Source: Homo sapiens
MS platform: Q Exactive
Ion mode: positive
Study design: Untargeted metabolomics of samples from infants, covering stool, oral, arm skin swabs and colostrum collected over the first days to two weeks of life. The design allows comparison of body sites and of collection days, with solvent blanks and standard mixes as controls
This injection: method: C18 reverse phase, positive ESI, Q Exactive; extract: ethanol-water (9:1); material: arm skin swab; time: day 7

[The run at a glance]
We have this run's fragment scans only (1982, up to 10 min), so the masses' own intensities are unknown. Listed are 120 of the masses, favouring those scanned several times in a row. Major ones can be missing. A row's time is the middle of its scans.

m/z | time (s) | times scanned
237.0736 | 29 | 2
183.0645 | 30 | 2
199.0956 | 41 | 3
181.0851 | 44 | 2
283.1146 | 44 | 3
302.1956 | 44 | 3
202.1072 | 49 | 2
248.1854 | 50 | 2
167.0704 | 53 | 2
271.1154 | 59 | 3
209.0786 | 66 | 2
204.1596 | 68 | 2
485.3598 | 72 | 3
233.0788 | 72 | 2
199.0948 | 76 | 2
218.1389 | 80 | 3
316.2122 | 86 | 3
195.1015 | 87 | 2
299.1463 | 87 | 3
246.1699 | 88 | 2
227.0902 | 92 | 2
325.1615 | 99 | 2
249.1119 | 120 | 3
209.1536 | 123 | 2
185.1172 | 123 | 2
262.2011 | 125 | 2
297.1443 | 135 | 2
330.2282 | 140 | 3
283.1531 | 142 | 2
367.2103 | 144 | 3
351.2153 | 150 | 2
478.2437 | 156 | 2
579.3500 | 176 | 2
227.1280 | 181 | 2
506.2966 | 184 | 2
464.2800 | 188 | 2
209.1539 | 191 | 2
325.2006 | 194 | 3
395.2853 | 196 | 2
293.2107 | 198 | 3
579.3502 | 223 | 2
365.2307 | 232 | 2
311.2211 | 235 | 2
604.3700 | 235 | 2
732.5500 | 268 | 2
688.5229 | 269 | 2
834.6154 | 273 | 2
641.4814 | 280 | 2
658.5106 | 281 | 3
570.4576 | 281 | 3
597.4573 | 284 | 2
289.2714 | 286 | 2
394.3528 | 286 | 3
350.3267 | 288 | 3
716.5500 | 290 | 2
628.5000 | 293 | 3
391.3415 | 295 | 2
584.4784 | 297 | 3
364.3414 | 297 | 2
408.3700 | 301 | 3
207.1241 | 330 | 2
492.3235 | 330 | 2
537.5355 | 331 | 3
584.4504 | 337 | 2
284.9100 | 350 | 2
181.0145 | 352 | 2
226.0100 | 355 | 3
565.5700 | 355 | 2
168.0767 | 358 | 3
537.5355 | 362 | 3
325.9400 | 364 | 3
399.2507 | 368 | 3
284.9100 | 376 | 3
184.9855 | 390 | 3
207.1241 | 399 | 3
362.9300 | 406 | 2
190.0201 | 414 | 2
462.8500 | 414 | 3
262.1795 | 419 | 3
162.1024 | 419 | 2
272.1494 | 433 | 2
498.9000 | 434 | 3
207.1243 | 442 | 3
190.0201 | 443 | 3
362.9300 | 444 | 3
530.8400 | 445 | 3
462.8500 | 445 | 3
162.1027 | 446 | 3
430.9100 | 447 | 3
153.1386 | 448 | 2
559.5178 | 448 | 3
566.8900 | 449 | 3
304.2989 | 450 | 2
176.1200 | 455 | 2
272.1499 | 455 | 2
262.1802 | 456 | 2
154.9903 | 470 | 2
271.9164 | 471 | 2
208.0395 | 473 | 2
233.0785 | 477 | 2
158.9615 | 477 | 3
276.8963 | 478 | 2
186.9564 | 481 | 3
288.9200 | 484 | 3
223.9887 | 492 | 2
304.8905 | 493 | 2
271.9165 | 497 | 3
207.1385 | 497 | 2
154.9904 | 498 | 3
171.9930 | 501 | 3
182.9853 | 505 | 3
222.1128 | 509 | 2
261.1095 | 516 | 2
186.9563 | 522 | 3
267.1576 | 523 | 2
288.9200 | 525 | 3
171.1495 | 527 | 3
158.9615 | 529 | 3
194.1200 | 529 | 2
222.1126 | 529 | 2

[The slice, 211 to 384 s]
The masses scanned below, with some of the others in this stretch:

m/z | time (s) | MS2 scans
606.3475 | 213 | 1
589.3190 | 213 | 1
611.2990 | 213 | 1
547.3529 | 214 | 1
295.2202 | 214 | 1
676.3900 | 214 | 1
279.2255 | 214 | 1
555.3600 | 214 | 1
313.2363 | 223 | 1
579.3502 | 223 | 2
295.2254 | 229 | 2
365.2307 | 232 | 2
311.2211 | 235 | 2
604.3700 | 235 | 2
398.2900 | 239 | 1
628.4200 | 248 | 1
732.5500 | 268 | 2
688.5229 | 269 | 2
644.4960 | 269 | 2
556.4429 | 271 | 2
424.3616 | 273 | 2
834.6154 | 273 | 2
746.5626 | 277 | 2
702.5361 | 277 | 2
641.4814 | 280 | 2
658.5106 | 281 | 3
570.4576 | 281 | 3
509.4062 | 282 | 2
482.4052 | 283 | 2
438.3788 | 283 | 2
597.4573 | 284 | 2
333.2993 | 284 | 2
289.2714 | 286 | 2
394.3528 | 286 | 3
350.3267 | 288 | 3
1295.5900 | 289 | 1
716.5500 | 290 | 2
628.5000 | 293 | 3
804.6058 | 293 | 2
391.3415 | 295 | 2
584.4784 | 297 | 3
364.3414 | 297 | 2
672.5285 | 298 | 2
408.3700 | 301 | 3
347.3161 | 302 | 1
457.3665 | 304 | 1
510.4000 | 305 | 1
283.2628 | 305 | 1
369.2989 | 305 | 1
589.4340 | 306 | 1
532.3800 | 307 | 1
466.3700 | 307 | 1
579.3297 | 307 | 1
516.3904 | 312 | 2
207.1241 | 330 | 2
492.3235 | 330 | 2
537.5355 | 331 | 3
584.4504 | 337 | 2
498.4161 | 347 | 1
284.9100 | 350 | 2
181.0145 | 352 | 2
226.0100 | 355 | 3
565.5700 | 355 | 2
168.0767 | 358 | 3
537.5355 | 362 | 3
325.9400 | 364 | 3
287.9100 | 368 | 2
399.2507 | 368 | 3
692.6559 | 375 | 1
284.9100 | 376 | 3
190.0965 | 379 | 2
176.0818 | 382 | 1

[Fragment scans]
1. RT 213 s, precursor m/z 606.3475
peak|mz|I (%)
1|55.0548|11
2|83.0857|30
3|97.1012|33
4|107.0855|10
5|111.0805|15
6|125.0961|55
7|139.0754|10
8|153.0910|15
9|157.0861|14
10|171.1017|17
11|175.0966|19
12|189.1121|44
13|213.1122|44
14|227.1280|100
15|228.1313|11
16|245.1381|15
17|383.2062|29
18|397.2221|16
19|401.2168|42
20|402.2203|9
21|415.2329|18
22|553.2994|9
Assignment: Ion formula probably C29H52NO12+.
Assigned peaks: 553.2994 C29H45O10+ loss of 2 H2O + NH3; 415.2329 C21H35O8+; 401.2168 C20H33O8+; 397.2221 C21H33O7+; 383.2062 C20H31O7+; 245.1381 C12H21O5+; 227.1280 C12H19O4+; 213.1122 C11H17O4+; 189.1121 C9H17O4+; 175.0966 C8H15O4+; 171.1017 C9H15O3+; 157.0861 C8H13O3+; 153.0910 C9H13O2+; 139.0754 C8H11O2+; 125.0961 C8H13O+; 111.0805 C7H11O+; 107.0855 C8H11+; 97.1012 C7H13+; 83.0857 C6H11+; 55.0548 C4H7+

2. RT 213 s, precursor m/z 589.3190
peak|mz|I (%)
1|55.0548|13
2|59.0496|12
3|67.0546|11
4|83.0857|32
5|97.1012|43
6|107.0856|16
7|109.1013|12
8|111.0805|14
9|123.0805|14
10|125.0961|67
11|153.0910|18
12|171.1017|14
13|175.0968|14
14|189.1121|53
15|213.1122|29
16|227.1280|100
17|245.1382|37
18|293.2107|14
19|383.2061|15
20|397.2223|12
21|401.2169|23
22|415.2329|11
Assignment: Ion formula probably C29H49O12+.
Assigned peaks: 415.2329 C21H35O8+; 401.2169 C20H33O8+; 397.2223 C21H33O7+; 383.2061 C20H31O7+; 293.2107 C18H29O3+; 245.1382 C12H21O5+; 227.1280 C12H19O4+; 213.1122 C11H17O4+; 189.1121 C9H17O4+; 175.0968 C8H15O4+; 171.1017 C9H15O3+; 153.0910 C9H13O2+; 125.0961 C8H13O+; 123.0805 C8H11O+; 111.0805 C7H11O+; 109.1013 C8H13+; 107.0856 C8H11+; 97.1012 C7H13+; 83.0857 C6H11+; 67.0546 C5H7+; 59.0496 C3H7O+; 55.0548 C4H7+

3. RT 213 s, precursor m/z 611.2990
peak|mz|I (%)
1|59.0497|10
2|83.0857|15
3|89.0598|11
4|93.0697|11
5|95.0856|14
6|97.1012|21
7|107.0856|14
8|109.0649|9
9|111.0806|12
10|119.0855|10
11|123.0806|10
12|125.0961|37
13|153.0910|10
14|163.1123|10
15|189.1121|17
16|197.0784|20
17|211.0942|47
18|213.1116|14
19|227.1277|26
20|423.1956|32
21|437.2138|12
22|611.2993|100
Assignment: Ion formula probably C38H43O7+. A better scan would help confirm this. Confidence 0.67.
Possible structures for C38H42O7 [M+H]+ (probability): Blepharocalyxin C, Oc1ccc(C=CC(CC(O)CCc2ccc(O)cc2)C2C(O)CC(CCc3ccc(O)cc3)OC2c2ccc(O)cc2)cc1: 8%; Oc1ccc(C=CC(C(O)CCCc2ccc(O)cc2)C2C(O)CC(CCc3ccc(O)cc3)OC2c2ccc(O)cc2)cc1: 3%; none of these: 89%
Assigned peaks: 611.2993 precursor; 423.1956 C29H27O3+; 227.1277 C12H19O4+; 213.1116 C11H17O4+; 189.1121 C9H17O4+; 163.1123 C11H15O+; 153.0910 C9H13O2+; 125.0961 C8H13O+; 123.0806 C8H11O+; 119.0855 C9H11+; 111.0806 C7H11O+; 109.0649 C7H9O+; 107.0856 C8H11+; 97.1012 C7H13+; 95.0856 C7H11+; 93.0697 C7H9+; 83.0857 C6H11+; 59.0497 C3H7O+

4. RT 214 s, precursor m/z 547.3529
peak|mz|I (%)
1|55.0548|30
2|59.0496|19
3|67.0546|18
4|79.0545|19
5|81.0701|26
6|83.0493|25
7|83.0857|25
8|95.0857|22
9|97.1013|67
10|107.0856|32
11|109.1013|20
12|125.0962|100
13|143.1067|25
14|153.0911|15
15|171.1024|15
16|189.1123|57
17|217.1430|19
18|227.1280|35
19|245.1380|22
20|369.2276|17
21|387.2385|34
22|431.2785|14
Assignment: Small ions: 171.1024 C9H15O3+, 143.1067 C8H15O2+, 125.0962 C8H13O+, 109.1013 C8H13+, 107.0856 C8H11+, 97.1013 C7H13+, 95.0857 C7H11+, 83.0857 C6H11+, 83.0493 C5H7O+, 81.0701 C6H9+, 79.0545 C6H7+, 67.0546 C5H7+, 59.0496 C3H7O+, 55.0548 C4H7+.

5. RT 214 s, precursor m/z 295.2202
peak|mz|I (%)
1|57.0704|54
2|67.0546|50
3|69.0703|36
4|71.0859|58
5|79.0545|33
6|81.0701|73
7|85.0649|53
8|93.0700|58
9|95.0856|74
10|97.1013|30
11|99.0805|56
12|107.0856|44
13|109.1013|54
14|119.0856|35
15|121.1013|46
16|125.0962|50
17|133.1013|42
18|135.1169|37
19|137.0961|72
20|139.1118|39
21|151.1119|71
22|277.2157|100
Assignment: Small ions: 135.1169 C10H15+, 133.1013 C10H13+, 121.1013 C9H13+, 119.0856 C9H11+, 109.1013 C8H13+, 107.0856 C8H11+, 97.1013 C7H13+, 95.0856 C7H11+, 93.0700 C7H9+, 85.0649 C5H9O+, 81.0701 C6H9+, 79.0545 C6H7+, 71.0859 C5H11+, 69.0703 C5H9+, 67.0546 C5H7+, 57.0704 C4H9+.

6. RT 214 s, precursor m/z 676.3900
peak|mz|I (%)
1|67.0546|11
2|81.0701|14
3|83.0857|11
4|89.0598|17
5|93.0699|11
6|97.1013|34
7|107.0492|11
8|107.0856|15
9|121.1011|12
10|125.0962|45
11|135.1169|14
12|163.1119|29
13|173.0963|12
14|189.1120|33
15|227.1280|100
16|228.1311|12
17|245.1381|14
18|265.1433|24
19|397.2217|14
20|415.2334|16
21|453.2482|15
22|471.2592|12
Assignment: Formula candidates: C33H58NO13+, score 0.54. The first would be C33H54O13 as [M+NH4]+. If C33H58NO13+: fragment formulas: 471.2592 C24H39O9+, 453.2482 C24H37O8+, 415.2334 C21H35O8+, 397.2217 C21H33O7+, 265.1433 C15H21O4+, 245.1381 C12H21O5+, 227.1280 C12H19O4+, 189.1120 C9H17O4+, 173.0963 C12H13O+, 163.1119 C11H15O+, 135.1169 C10H15+, 125.0962 C8H13O+, 121.1011 C9H13+, 107.0856 C8H11+, 107.0492 C7H7O+, 97.1013 C7H13+, 93.0699 C7H9+, 89.0598 C4H9O2+, 83.0857 C6H11+, 81.0701 C6H9+, 67.0546 C5H7+.

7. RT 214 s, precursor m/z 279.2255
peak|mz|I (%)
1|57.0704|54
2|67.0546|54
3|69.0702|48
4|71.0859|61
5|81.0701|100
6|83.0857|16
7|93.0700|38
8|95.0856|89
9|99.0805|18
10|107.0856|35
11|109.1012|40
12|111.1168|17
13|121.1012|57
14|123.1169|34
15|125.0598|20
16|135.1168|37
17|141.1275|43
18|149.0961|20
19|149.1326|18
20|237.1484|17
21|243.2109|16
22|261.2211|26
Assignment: Small ions: 71.0859 C5H11+, 69.0702 C5H9+, 67.0546 C5H7+, 57.0704 C4H9+.

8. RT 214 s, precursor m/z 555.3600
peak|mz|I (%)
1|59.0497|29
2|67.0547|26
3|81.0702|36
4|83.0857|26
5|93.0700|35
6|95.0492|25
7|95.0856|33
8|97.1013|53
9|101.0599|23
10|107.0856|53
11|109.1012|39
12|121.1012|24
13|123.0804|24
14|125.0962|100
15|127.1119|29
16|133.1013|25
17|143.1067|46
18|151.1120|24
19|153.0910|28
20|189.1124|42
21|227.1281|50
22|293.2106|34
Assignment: Small ions: 151.1120 C10H15O+, 143.1067 C8H15O2+, 133.1013 C10H13+, 127.1119 C8H15O+, 125.0962 C8H13O+, 121.1012 C9H13+, 109.1012 C8H13+, 107.0856 C8H11+, 101.0599 C5H9O2+, 97.1013 C7H13+, 95.0856 C7H11+, 95.0492 C6H7O+, 93.0700 C7H9+, 83.0857 C6H11+, 81.0702 C6H9+, 67.0547 C5H7+, 59.0497 C3H7O+. Formula candidates: C34H52O4P+, score 0.24.

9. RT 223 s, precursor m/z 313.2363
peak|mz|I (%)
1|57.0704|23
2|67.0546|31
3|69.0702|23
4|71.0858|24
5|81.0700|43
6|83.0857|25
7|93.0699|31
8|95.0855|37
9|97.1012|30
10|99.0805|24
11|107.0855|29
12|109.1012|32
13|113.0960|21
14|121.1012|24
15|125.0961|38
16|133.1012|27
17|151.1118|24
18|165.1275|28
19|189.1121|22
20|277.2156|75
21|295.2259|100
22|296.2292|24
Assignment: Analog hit: FA 18:1;O2 | [M+H-H2O]+ | delta +15.9949 | +O. That gives C18H33O4+. Treat the relationship as a lead only.
Assigned peaks: 295.2259 C18H31O3+ loss of H2O; 277.2156 C18H29O2+ loss of 2 H2O; 165.1275 C11H17O+; 151.1118 C10H15O+; 133.1012 C10H13+; 125.0961 C8H13O+; 121.1012 C9H13+; 113.0960 C7H13O+; 109.1012 C8H13+; 107.0855 C8H11+; 99.0805 C6H11O+; 97.1012 C7H13+; 95.0855 C7H11+; 93.0699 C7H9+; 83.0857 C6H11+; 81.0700 C6H9+; 71.0858 C5H11+; 69.0702 C5H9+; 67.0546 C5H7+; 57.0704 C4H9+

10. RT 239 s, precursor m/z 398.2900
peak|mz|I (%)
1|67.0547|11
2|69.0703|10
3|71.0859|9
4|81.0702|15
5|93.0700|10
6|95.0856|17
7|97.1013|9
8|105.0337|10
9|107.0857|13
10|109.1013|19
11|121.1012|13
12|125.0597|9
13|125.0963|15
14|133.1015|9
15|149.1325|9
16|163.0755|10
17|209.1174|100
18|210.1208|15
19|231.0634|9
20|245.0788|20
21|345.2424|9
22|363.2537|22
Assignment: Ion C22H40NO5+, likely [M+NH4]+ of C22H36O5; structure open. Confidence 0.97.
Assigned peaks: 363.2537 C22H35O4+ loss of H2O + NH3; 345.2424 C22H33O3+ loss of 2 H2O + NH3; 209.1174 C12H17O3+; 163.0755 C10H11O2+; 149.1325 C11H17+; 133.1015 C10H13+; 125.0963 C8H13O+; 125.0597 C7H9O2+; 121.1012 C9H13+; 109.1013 C8H13+; 107.0857 C8H11+; 105.0337 C7H5O+; 97.1013 C7H13+; 95.0856 C7H11+; 93.0700 C7H9+; 81.0702 C6H9+; 71.0859 C5H11+; 69.0703 C5H9+; 67.0547 C5H7+

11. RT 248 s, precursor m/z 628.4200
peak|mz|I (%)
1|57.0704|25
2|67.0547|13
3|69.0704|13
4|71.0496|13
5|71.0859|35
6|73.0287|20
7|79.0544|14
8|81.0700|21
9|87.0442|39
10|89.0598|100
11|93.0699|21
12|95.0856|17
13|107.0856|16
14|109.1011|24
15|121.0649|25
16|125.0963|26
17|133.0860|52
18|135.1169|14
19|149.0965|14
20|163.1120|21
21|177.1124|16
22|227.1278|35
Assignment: Small ions: 163.1120 C11H15O+, 149.0965 C10H13O+, 135.1169 C10H15+, 133.0860 C6H13O3+, 125.0963 C8H13O+, 121.0649 C8H9O+, 109.1011 C8H13+, 107.0856 C8H11+, 95.0856 C7H11+, 93.0699 C7H9+, 89.0598 C4H9O2+, 87.0442 C4H7O2+, 81.0700 C6H9+, 79.0544 C6H7+, 73.0287 C3H5O2+, 71.0859 C5H11+, 71.0496 C4H7O+, 69.0704 C5H9+, 67.0547 C5H7+, 57.0704 C4H9+.

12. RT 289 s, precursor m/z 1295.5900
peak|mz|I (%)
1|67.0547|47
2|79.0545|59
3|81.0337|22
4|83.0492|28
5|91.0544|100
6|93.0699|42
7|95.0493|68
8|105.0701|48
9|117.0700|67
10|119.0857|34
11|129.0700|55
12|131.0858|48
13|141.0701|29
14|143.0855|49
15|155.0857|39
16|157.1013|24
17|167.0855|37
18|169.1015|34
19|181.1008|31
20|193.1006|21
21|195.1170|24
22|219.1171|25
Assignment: Small ions: 169.1015 C13H13+, 157.1013 C12H13+, 155.0857 C12H11+, 143.0855 C11H11+, 141.0701 C11H9+, 131.0858 C10H11+, 129.0700 C10H9+, 119.0857 C9H11+, 117.0700 C9H9+, 105.0701 C8H9+, 95.0493 C6H7O+, 93.0699 C7H9+, 91.0544 C7H7+, 83.0492 C5H7O+, 81.0337 C5H5O+, 79.0545 C6H7+, 67.0547 C5H7+.

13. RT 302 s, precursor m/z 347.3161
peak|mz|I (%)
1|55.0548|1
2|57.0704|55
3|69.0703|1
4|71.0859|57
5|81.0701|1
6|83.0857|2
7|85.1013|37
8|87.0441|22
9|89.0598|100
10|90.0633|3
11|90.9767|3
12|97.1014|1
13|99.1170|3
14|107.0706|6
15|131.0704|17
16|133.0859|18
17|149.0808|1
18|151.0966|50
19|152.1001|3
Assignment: Likely 2-[2-(2-tetradecoxyethoxy)ethoxy]ethanol, CCCCCCCCCCCCCCOCCOCCOCCO or a close isomer (C20H42O4, [M+H]+). Confidence 0.70.
Assigned peaks: 151.0966 C6H15O4+; 131.0704 C6H11O3+; 107.0706 C4H11O3+; 87.0441 C4H7O2+; 85.1013 C6H13+; 71.0859 C5H11+; 57.0704 C4H9+

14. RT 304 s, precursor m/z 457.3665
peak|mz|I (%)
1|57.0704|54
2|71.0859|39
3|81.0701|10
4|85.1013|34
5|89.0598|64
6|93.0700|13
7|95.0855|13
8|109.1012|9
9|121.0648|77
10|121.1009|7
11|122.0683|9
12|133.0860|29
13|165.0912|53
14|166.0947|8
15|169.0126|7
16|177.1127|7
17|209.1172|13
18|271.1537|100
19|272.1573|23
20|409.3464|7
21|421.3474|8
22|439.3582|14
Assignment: Ion formula probably C30H49O3+. A better scan would help confirm this. Confidence 0.87.
Assigned peaks: 439.3582 C30H47O2+ loss of H2O; 421.3474 C30H45O+ loss of 2 H2O; 409.3464 C29H45O+ loss of CH4O2; 209.1172 C12H17O3+; 165.0912 C10H13O2+; 121.1009 C9H13+; 121.0648 C8H9O+; 109.1012 C8H13+; 95.0855 C7H11+; 93.0700 C7H9+; 85.1013 C6H13+; 81.0701 C6H9+; 71.0859 C5H11+; 57.0704 C4H9+

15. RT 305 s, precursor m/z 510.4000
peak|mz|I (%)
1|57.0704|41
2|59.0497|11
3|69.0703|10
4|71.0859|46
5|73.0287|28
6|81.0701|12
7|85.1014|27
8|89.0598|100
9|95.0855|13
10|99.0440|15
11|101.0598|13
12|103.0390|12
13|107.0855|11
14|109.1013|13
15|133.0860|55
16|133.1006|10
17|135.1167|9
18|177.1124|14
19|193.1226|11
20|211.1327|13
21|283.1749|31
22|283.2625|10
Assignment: Ion C26H56NO8+, likely [M+NH4]+ of C26H52O8; structure open. Confidence 0.89.
Possible structures for C26H52O8 [M+NH4]+ (probability): CCCCCCCCCCCCCC(=O)OCCOCCOCCOCCOCCOCCO: 35%; CCCCCCCCCCCCCOCCOCCOCCOCCOCCOCCC(=O)O: 6%; none of these: 59%
Assigned peaks: 283.1749 C12H27O7+; 211.1327 C12H19O3+; 193.1226 C12H17O2+; 177.1124 C8H17O4+; 135.1167 C10H15+; 133.1006 C10H13+; 133.0860 C6H13O3+; 109.1013 C8H13+; 107.0855 C8H11+; 103.0390 C4H7O3+; 101.0598 C5H9O2+; 99.0440 C5H7O2+; 95.0855 C7H11+; 89.0598 C4H9O2+; 85.1014 C6H13+; 81.0701 C6H9+; 73.0287 C3H5O2+; 71.0859 C5H11+; 69.0703 C5H9+; 59.0497 C3H7O+; 57.0704 C4H9+

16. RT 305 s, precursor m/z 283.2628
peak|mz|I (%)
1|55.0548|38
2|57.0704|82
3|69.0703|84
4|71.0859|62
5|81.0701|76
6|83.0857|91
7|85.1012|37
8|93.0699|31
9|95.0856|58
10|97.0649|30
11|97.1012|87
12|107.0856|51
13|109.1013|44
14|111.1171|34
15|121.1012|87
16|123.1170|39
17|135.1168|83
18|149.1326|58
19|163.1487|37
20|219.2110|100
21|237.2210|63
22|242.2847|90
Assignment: The ion is C18H35O2+. Confidence 1.00.
Assigned peaks: 237.2210 C16H29O+ loss of C2H6O; 219.2110 C16H27+; 149.1326 C11H17+; 135.1168 C10H15+; 123.1170 C9H15+; 121.1012 C9H13+; 111.1171 C8H15+; 109.1013 C8H13+; 107.0856 C8H11+; 97.1012 C7H13+; 97.0649 C6H9O+; 95.0856 C7H11+; 93.0699 C7H9+; 85.1012 C6H13+; 83.0857 C6H11+; 81.0701 C6H9+; 71.0859 C5H11+; 69.0703 C5H9+; 57.0704 C4H9+; 55.0548 C4H7+

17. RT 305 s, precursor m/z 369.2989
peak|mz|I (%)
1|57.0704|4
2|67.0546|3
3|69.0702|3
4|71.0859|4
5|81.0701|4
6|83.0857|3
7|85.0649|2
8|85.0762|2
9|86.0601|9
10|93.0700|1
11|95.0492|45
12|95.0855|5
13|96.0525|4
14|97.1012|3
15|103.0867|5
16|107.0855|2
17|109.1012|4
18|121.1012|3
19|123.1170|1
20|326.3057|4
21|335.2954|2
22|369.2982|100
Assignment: Appears at about the same time as scan 13, and together they fit one molecule, C20H42O4, as [M+H]+ there and [M+Na]+ here. From this scan alone: Ion formula probably C22H41O4+. A better scan would help confirm this. Confidence 0.74.
Possible structures (probability): 9,10,12,13-tetrahydroxydocosanoic acid, CCCCCCCCCC(O)C(O)CC(O)C(O)CCCCCCCC(=O)O as [M+H-2H2O]+: 13%; CCCCCC1OC1CC1OC1CCCCCCCCCC(=O)OCC as [M+H]+: 3%; 3-[1-(5-carboxypentyl)cyclopropyl]-2-methyldodecanoic acid, CCCCCCCCCC(C(C)C(=O)O)C1(CCCCCC(=O)O)CC1 as [M+H]+: 3%; none of these: 81%
Assigned peaks: 369.2982 precursor; 121.1012 C9H13+; 109.1012 C8H13+; 107.0855 C8H11+; 97.1012 C7H13+; 95.0855 C7H11+; 95.0492 C6H7O+; 83.0857 C6H11+; 81.0701 C6H9+; 71.0859 C5H11+; 69.0702 C5H9+; 67.0546 C5H7+; 57.0704 C4H9+

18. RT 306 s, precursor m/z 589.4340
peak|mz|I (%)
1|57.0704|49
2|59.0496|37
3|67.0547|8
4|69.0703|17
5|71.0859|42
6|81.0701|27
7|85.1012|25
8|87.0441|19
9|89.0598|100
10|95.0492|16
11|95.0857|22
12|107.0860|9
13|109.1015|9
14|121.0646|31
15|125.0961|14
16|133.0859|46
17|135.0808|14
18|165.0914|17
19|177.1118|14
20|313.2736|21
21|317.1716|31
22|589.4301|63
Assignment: Small ions: 135.0808 C9H11O+, 125.0961 C8H13O+, 109.1015 C8H13+, 107.0860 C8H11+, 95.0857 C7H11+, 95.0492 C6H7O+, 89.0598 C4H9O2+, 87.0441 C4H7O2+, 85.1012 C6H13+, 81.0701 C6H9+, 71.0859 C5H11+, 69.0703 C5H9+, 67.0547 C5H7+, 59.0496 C3H7O+, 57.0704 C4H9+. Formula candidates: C32H61O9+, score 0.16.

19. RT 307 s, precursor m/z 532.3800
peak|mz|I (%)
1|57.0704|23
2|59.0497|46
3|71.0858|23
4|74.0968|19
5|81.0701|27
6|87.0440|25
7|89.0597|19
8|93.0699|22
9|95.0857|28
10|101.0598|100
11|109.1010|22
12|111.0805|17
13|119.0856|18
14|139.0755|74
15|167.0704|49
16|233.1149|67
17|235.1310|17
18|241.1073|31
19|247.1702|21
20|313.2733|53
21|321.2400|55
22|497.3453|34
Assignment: Ion formula probably C26H55NNaO8+. Another ion of the same compound would help confirm this. Confidence 0.64.
Assigned peaks: 313.2733 C19H37O3+; 247.1702 C16H23O2+; 241.1073 C12H17O5+; 167.0704 C9H11O3+; 139.0755 C8H11O2+; 119.0856 C9H11+; 111.0805 C7H11O+; 109.1010 C8H13+; 101.0598 C5H9O2+; 95.0857 C7H11+; 93.0699 C7H9+; 89.0597 C4H9O2+; 87.0440 C4H7O2+; 81.0701 C6H9+; 74.0968 C4H12N+; 71.0858 C5H11+; 59.0497 C3H7O+; 57.0704 C4H9+

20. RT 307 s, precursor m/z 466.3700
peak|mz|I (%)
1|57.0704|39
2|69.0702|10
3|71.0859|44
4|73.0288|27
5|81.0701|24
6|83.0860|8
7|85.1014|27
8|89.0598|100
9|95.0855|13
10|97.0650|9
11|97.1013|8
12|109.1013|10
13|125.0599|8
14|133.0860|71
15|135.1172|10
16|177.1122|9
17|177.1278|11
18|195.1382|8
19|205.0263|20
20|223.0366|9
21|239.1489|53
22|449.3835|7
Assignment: Small ions: 135.1172 C10H15+, 133.0860 C6H13O3+, 125.0599 C7H9O2+, 109.1013 C8H13+, 97.1013 C7H13+, 97.0650 C6H9O+, 95.0855 C7H11+, 89.0598 C4H9O2+, 85.1014 C6H13+, 83.0860 C6H11+, 81.0701 C6H9+, 73.0288 C3H5O2+, 71.0859 C5H11+, 69.0702 C5H9+, 57.0704 C4H9+.

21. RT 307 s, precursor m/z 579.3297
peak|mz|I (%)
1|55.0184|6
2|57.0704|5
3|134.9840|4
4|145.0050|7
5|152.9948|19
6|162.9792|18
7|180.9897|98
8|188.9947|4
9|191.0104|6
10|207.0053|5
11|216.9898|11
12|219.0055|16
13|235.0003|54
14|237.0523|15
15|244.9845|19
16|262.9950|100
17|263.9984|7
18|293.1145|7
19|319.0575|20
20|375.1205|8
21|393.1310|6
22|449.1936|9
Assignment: Ion formula probably C28H52O10P+. Confidence 0.67.
Assigned peaks: 449.1936 C20H34O9P+; 393.1310 C16H26O9P+; 293.1145 C12H22O6P+; 262.9950 C8H8O8P+; 244.9845 C8H6O7P+; 237.0523 C8H14O6P+; 235.0003 C7H8O7P+; 219.0055 C7H8O6P+; 216.9898 C7H6O6P+; 207.0053 C6H8O6P+; 191.0104 C6H8O5P+; 188.9947 C6H6O5P+; 180.9897 C4H6O6P+; 162.9792 C4H4O5P+; 152.9948 C3H6O5P+; 145.0050 C5H6O3P+; 134.9840 C3H4O4P+; 57.0704 C4H9+; 55.0184 C3H3O+

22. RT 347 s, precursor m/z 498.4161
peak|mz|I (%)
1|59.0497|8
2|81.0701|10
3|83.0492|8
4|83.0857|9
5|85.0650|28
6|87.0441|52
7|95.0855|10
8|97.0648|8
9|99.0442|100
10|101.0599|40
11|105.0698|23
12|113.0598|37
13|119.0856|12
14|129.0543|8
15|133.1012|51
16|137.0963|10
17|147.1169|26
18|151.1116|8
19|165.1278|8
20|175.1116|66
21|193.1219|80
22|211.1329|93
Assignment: Ion formula probably C29H56NO5+. Another ion of the same compound would help confirm this. Confidence 0.62.
Assigned peaks: 211.1329 C12H19O3+; 193.1219 C12H17O2+; 175.1116 C12H15O+; 165.1278 C11H17O+; 151.1116 C10H15O+; 147.1169 C11H15+; 137.0963 C9H13O+; 133.1012 C10H13+; 129.0543 C6H9O3+; 119.0856 C9H11+; 113.0598 C6H9O2+; 105.0698 C8H9+; 101.0599 C5H9O2+; 99.0442 C5H7O2+; 97.0648 C6H9O+; 95.0855 C7H11+; 87.0441 C4H7O2+; 85.0650 C5H9O+; 83.0857 C6H11+; 83.0492 C5H7O+; 81.0701 C6H9+; 59.0497 C3H7O+

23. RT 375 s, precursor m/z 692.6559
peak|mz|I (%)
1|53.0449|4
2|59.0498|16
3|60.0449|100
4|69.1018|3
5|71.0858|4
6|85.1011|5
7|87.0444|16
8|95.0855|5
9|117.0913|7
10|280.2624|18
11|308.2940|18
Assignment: Precursor ion composition C44H86NO4+; no structure assigned.
Assigned peaks: 308.2940 C20H38NO+; 280.2624 C18H34NO+; 117.0913 C6H13O2+; 95.0855 C7H11+; 87.0444 C4H7O2+; 85.1011 C6H13+; 71.0858 C5H11+; 60.0449 C2H6NO+; 59.0498 C3H7O+

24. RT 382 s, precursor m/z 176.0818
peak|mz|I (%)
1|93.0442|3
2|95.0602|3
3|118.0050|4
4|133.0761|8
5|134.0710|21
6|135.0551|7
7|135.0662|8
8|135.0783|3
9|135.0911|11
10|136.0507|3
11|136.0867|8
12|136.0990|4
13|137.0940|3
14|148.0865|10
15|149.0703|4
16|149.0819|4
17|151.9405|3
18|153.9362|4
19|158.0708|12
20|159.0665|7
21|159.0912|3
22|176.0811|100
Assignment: The ion is C9H10N3O+. Confidence 0.96.
Assigned peaks: 176.0811 precursor; 158.0708 C9H8N3+ loss of H2O; 149.0703 C8H9N2O+ loss of HCN; 148.0865 C8H10N3+ loss of CO; 136.0507 C6H6N3O+ loss of C3H4; 135.0783 C7H9N3+•; 135.0551 C7H7N2O+ loss of C2H3N; 134.0710 C7H8N3+ loss of C2H2O; 133.0761 C8H9N2+ loss of HNCO; 95.0602 C5H7N2+ loss of C4H3NO; 93.0442 C5H5N2+ loss of C4H5NO

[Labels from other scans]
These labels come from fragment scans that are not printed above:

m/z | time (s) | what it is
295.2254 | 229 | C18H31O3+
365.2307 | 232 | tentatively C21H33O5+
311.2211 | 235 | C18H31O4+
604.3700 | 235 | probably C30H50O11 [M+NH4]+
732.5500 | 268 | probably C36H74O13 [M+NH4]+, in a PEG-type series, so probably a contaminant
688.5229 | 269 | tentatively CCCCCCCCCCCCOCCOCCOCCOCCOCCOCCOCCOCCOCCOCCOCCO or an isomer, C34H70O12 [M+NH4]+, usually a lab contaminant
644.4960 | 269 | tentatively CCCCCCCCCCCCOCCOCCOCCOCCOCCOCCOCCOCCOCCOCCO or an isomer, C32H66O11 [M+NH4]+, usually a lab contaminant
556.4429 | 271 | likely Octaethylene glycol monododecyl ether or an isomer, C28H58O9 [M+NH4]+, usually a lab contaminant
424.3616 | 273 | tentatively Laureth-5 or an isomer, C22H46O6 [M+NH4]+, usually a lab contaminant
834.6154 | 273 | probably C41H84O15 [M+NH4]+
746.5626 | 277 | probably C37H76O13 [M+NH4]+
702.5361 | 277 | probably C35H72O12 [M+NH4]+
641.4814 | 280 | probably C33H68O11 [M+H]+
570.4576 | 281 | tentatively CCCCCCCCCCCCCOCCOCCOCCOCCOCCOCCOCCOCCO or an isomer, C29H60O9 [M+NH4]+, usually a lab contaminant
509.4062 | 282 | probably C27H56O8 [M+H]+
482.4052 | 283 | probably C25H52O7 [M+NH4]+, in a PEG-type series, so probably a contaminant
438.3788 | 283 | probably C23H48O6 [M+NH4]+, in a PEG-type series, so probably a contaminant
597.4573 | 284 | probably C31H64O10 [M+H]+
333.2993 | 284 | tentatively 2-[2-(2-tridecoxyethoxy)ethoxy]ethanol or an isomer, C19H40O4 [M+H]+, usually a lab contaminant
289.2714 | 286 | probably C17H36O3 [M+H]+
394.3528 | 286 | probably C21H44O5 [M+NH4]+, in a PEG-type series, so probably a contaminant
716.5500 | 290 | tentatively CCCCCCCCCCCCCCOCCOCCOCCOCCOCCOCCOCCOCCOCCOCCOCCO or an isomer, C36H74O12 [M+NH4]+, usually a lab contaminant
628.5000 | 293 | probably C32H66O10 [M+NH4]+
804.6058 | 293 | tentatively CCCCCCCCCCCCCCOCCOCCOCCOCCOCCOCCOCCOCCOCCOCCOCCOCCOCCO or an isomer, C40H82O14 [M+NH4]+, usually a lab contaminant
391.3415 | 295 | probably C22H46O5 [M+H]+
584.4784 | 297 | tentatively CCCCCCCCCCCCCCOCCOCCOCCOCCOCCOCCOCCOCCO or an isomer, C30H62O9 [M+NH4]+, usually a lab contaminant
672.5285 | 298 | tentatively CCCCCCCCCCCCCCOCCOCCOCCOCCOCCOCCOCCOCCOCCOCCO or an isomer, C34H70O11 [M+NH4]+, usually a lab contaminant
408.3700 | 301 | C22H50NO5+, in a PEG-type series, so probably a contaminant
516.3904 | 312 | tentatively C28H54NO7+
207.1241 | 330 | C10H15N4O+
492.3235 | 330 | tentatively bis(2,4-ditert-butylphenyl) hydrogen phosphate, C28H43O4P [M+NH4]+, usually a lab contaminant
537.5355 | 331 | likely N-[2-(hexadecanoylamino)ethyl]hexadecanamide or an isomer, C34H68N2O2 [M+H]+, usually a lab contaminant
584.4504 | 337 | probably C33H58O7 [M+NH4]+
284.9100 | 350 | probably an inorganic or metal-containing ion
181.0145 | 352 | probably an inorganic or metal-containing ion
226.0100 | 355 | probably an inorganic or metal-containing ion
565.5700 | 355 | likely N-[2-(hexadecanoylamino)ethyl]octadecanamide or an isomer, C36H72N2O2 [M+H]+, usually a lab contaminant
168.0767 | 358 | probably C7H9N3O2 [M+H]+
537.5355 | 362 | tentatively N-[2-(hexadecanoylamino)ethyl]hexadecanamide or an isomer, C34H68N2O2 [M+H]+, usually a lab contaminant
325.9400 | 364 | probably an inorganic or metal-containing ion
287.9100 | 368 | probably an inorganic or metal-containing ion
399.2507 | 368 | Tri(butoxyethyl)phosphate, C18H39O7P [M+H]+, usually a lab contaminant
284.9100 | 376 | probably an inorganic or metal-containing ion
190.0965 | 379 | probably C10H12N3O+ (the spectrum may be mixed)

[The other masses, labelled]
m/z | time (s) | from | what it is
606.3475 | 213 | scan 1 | tentatively C29H52NO12+
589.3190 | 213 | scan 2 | tentatively C29H49O12+
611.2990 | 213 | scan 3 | tentatively C38H43O7+
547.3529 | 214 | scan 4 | not assigned
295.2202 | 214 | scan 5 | not assigned
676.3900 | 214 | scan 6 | not assigned
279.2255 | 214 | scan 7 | not assigned
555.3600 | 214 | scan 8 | not assigned
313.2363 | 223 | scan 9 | C18H33O4+
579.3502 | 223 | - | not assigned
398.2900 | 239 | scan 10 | probably C22H36O5 [M+NH4]+
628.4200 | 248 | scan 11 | not assigned
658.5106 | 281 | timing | probably [M+NH4]+ of the molecule that gives 641.4814 (C33H68O11)
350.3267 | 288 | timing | probably [M+NH4]+ of the molecule that gives 333.2993 (tentatively 2-[2-(2-tridecoxyethoxy)ethoxy]ethanol or an isomer), usually a lab contaminant
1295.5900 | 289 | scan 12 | not assigned
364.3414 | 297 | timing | probably [M+NH4]+ of the molecule that gives 347.3161 (likely 2-[2-(2-tetradecoxyethoxy)ethoxy]ethanol or an isomer), usually a lab contaminant
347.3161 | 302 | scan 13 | likely 2-[2-(2-tetradecoxyethoxy)ethoxy]ethanol or an isomer, C20H42O4 [M+H]+, usually a lab contaminant
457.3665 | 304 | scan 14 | tentatively C30H49O3+
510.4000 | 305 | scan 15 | probably C26H52O8 [M+NH4]+
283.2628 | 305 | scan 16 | C18H35O2+
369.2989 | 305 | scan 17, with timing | tentatively C22H41O4+, though it may just be [M+Na]+ of the molecule that gives 347.3161 (likely 2-[2-(2-tetradecoxyethoxy)ethoxy]ethanol or an isomer), usually a lab contaminant
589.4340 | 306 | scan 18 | not assigned
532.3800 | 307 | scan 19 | tentatively C26H55NNaO8+
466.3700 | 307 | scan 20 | not assigned
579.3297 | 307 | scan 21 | tentatively C28H52O10P+
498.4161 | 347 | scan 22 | tentatively C29H56NO5+
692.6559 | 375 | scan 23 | C44H86NO4+
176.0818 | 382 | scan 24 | C9H10N3O+

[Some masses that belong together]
- At 280 s, 2 masses probably come from one molecule, C33H68O11: 641.4814 [M+H]+ and 658.5106 [M+NH4]+.
- At 284 s, 2 masses probably come from one molecule, tentatively 2-[2-(2-tridecoxyethoxy)ethoxy]ethanol or an isomer (C19H40O4), usually a lab contaminant: 333.2993 [M+H]+ and 350.3267 [M+NH4]+.
- At 302 s, 2 masses probably come from one molecule, likely 2-[2-(2-tetradecoxyethoxy)ethoxy]ethanol or an isomer (C20H42O4), usually a lab contaminant: 347.3161 [M+H]+ and 364.3414 [M+NH4]+.